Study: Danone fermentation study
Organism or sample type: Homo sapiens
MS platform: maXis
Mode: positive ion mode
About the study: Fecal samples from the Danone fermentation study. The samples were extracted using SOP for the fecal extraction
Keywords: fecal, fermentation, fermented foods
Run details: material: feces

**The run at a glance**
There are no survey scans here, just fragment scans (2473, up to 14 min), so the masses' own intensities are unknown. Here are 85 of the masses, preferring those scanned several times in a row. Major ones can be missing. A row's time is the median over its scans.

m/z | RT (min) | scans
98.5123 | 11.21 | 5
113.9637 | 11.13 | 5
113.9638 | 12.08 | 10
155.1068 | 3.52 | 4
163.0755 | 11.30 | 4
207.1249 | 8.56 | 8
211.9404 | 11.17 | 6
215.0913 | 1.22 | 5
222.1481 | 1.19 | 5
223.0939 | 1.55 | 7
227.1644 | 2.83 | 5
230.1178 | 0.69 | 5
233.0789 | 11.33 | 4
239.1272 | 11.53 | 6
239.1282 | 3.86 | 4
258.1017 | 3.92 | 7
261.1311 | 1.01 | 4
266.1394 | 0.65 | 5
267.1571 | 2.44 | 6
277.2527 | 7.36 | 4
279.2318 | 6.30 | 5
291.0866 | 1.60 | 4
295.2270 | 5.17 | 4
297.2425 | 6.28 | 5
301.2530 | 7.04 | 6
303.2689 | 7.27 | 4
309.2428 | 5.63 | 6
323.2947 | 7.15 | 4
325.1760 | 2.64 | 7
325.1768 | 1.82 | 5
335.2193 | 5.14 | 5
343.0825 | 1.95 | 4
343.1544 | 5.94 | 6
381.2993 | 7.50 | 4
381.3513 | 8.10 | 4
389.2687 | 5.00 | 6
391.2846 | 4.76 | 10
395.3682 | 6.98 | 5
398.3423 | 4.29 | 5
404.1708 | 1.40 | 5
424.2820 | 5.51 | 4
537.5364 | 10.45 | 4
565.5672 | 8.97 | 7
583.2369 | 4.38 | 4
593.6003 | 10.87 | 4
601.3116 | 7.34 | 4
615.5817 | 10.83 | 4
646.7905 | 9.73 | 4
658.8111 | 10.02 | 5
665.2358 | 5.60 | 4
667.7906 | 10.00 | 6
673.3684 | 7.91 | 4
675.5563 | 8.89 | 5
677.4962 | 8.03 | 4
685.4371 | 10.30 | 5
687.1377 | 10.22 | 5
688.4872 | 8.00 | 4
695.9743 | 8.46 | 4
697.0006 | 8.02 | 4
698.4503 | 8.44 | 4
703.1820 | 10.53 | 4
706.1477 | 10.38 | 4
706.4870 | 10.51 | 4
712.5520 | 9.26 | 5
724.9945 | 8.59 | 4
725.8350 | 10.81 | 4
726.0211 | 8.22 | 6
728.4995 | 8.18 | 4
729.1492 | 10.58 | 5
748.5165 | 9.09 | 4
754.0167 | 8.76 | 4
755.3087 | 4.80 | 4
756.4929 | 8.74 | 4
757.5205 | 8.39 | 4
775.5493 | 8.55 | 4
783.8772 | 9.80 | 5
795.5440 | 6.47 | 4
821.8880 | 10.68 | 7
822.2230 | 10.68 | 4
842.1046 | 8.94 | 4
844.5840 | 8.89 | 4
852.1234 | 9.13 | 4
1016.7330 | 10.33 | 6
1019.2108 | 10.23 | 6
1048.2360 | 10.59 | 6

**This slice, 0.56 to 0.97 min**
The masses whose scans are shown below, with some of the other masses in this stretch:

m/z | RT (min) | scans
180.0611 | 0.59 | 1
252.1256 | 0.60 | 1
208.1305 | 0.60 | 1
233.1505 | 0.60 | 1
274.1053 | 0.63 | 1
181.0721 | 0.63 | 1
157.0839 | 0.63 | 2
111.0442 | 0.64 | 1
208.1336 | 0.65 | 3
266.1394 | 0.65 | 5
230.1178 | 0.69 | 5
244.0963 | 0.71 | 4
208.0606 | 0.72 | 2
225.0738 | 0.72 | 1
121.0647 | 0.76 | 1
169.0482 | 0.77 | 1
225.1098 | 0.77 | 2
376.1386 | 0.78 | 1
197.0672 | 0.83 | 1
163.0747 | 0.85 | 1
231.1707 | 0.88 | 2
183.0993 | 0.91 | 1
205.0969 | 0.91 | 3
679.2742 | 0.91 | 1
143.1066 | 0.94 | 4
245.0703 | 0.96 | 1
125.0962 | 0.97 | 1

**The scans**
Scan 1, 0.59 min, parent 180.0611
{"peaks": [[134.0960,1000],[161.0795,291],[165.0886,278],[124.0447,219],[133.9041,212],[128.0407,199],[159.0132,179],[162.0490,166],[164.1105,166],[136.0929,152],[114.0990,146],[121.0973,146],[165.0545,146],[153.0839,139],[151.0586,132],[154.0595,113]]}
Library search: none. Formula: undetermined.

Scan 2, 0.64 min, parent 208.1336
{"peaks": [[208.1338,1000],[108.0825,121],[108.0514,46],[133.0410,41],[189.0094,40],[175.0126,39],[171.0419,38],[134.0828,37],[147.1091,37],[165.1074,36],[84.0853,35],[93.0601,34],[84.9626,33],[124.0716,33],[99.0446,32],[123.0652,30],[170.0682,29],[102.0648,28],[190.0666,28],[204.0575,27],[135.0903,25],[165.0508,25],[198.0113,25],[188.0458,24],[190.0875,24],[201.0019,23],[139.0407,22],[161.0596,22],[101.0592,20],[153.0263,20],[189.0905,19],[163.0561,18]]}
Tentative composition C12H18NO2+. This scan alone may not settle the call.

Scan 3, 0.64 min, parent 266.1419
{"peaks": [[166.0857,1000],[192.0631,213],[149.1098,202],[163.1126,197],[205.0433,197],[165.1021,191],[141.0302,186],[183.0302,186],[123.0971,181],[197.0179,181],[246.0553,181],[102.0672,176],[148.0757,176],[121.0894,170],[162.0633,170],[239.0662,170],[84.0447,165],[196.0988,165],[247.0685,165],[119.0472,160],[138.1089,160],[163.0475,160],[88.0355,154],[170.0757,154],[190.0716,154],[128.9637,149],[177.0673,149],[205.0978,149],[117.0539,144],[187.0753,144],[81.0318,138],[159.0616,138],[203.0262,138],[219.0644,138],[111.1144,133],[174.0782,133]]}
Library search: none. Formula: undetermined.

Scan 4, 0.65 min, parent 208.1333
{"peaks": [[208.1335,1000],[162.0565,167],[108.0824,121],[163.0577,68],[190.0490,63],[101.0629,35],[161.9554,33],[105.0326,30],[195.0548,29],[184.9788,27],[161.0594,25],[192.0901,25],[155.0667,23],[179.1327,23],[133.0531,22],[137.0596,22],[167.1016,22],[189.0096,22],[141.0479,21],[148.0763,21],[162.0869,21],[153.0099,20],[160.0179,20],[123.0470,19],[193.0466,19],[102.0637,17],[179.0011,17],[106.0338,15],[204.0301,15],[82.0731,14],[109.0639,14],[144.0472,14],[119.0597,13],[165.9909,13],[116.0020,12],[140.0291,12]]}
Tentative composition C12H18NO2+.

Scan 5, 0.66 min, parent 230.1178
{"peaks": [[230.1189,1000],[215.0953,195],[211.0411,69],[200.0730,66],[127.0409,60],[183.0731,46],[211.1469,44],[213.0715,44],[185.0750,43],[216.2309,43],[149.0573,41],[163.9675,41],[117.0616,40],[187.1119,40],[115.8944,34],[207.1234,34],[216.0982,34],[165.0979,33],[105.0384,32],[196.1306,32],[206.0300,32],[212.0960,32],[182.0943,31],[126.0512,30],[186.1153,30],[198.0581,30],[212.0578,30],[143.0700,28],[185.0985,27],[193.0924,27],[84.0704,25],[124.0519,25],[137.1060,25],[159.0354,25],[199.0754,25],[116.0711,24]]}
Tentative composition C14H16NO2+.

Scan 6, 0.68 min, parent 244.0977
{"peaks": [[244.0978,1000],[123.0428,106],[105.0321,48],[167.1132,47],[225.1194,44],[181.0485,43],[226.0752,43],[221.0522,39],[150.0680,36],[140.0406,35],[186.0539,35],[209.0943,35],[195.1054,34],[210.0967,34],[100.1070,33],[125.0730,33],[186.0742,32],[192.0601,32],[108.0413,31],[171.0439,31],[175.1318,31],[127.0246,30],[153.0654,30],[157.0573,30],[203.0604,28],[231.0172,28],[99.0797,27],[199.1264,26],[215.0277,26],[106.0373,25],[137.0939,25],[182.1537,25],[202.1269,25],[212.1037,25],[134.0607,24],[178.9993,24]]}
Tentative composition C14H14NO3+. This scan alone may not settle the call.

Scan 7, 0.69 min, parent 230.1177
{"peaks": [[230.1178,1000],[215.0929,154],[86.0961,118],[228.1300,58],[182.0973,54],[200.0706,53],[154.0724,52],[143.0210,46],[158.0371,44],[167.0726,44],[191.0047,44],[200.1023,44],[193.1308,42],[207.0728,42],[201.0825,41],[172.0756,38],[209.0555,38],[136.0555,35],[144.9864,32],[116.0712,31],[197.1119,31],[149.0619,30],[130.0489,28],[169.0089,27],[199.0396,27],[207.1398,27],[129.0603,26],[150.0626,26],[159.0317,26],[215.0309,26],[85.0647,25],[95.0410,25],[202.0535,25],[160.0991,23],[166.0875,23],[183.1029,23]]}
Tentative composition C14H16NO2+.

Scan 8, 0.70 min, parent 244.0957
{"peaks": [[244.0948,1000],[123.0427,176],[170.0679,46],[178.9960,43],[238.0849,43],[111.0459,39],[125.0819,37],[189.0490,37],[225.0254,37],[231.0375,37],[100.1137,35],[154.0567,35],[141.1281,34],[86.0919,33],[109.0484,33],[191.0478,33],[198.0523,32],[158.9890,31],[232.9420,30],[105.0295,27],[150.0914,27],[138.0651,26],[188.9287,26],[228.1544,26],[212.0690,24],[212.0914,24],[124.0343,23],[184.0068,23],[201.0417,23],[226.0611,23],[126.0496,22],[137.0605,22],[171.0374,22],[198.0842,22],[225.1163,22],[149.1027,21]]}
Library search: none. Formula: undetermined. Neutral losses: CH4O to 212.0690. By mass alone: 150.0914 C9H12NO+, 125.0819 C5H9N4+.

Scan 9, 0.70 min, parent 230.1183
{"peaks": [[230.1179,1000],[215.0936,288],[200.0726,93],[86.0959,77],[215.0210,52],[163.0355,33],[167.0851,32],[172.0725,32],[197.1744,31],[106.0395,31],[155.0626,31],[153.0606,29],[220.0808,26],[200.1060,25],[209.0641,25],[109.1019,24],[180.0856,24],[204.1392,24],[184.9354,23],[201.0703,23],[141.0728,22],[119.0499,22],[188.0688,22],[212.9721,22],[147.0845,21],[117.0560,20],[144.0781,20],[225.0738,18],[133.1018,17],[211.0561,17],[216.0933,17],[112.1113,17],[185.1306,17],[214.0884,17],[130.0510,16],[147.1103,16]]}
Tentative composition C14H16NO2+. This scan alone may not settle the call.

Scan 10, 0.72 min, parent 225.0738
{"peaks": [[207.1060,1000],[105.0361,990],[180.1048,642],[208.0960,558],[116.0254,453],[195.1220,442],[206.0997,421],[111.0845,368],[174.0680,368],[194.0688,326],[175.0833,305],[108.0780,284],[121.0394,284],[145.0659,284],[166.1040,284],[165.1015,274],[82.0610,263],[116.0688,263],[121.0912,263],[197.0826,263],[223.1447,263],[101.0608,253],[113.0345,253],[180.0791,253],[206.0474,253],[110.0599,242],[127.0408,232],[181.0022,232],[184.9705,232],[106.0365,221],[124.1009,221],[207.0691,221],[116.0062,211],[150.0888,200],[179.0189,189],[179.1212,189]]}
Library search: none. Formula: undetermined.

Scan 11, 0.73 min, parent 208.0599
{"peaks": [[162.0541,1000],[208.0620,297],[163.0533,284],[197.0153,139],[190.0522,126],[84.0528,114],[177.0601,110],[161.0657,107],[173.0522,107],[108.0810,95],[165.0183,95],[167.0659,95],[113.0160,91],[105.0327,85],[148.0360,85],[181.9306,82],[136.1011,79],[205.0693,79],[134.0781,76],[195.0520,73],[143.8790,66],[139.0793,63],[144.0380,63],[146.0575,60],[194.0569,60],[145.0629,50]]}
Ion formula C10H10NO4+; adduct and structure open. This scan alone may not settle the call. (p = 0.96).
Peak assignments:
  m/z 105.0327 C7H5O+
  m/z 108.0810 C7H10N+
  m/z 162.0541 C9H8NO2+
  m/z 165.0183 C8H5O4+
  m/z 208.0620 precursor
Chance of each structure for C10H9NO4 [M+H]+:
  2-(2,4-dihydroxy-1H-indol-3-yl)acetic acid, O=C(O)Cc1c(O)[nH]c2cccc(O)c12 (12%)
  JS-1, O=C(O)C1Cc2cc(O)c(O)cc2C=N1 (4%)
  other (84%)

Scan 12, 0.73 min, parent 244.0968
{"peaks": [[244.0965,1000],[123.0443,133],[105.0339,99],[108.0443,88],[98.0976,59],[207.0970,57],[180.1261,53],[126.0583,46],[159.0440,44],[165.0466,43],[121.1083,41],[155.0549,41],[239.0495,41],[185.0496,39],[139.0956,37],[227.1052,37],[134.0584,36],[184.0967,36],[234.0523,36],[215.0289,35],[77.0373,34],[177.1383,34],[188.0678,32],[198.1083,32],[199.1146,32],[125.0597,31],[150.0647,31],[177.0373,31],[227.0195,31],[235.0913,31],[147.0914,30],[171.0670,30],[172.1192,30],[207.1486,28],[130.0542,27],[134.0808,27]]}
Likely formula C14H13NO3 ([M+H]+, ion C14H14NO3+).

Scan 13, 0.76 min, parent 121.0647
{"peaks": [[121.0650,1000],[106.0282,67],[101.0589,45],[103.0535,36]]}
Tentative composition C8H9O+.

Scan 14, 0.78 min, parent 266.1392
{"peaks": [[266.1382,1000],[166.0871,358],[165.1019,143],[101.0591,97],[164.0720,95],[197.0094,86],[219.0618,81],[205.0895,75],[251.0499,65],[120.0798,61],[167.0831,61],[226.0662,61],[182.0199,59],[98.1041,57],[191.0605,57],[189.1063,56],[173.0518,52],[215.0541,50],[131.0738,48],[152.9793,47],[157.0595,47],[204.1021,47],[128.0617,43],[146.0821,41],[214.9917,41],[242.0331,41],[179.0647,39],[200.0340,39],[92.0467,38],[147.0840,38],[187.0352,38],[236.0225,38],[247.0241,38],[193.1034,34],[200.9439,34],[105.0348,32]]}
Tentative composition C14H20NO4+. This scan alone may not settle the call.

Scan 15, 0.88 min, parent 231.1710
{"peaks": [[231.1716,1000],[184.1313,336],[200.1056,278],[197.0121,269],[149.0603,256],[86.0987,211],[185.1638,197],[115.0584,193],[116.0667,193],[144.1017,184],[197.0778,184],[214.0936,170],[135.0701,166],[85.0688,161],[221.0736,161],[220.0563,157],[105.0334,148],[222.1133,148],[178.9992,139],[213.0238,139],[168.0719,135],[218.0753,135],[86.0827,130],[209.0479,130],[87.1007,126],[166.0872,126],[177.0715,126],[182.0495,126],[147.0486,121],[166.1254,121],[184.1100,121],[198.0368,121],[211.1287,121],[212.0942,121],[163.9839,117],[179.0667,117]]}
Tentative composition C11H23N2O3+. This scan alone may not settle the call.

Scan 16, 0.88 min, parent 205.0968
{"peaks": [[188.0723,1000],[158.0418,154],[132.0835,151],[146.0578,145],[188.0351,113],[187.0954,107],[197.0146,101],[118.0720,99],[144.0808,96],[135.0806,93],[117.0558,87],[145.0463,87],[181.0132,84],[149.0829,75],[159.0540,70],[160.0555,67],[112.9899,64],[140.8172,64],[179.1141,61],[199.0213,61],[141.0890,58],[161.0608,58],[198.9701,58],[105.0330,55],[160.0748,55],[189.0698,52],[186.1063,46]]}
Likely formula C11H12N2O2 ([M+H]+, ion C11H13N2O2+).

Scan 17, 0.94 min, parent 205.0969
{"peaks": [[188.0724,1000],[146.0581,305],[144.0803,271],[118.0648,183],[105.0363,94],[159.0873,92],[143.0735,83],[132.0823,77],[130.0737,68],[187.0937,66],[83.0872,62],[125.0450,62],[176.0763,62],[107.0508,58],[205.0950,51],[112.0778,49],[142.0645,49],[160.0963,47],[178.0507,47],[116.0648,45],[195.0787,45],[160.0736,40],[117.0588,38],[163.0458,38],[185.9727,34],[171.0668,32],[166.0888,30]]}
Ion formula C11H13N2O2+; adduct and structure open.

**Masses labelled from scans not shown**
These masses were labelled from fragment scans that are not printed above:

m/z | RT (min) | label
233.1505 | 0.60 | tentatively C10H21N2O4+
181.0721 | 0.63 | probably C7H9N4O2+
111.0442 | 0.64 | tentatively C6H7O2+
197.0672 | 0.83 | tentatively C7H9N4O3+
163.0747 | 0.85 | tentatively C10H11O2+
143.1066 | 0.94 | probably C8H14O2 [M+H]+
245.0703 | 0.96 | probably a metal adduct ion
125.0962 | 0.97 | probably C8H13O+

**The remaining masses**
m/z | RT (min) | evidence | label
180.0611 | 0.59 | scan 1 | no label
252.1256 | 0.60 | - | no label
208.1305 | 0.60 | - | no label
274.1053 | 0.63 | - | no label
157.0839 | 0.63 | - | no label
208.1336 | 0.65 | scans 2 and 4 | tentatively C12H18NO2+
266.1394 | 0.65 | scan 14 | tentatively C14H20NO4+
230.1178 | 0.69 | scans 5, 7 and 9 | tentatively C14H16NO2+
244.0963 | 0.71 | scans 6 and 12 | probably C14H13NO3 [M+H]+
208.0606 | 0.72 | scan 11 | probably C10H10NO4+
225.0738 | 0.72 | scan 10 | no label
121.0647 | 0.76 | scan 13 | tentatively C8H9O+
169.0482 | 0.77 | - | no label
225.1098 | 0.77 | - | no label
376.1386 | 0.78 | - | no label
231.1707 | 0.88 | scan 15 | tentatively C11H23N2O3+
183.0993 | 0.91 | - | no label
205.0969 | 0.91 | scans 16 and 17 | probably C11H12N2O2 [M+H]+
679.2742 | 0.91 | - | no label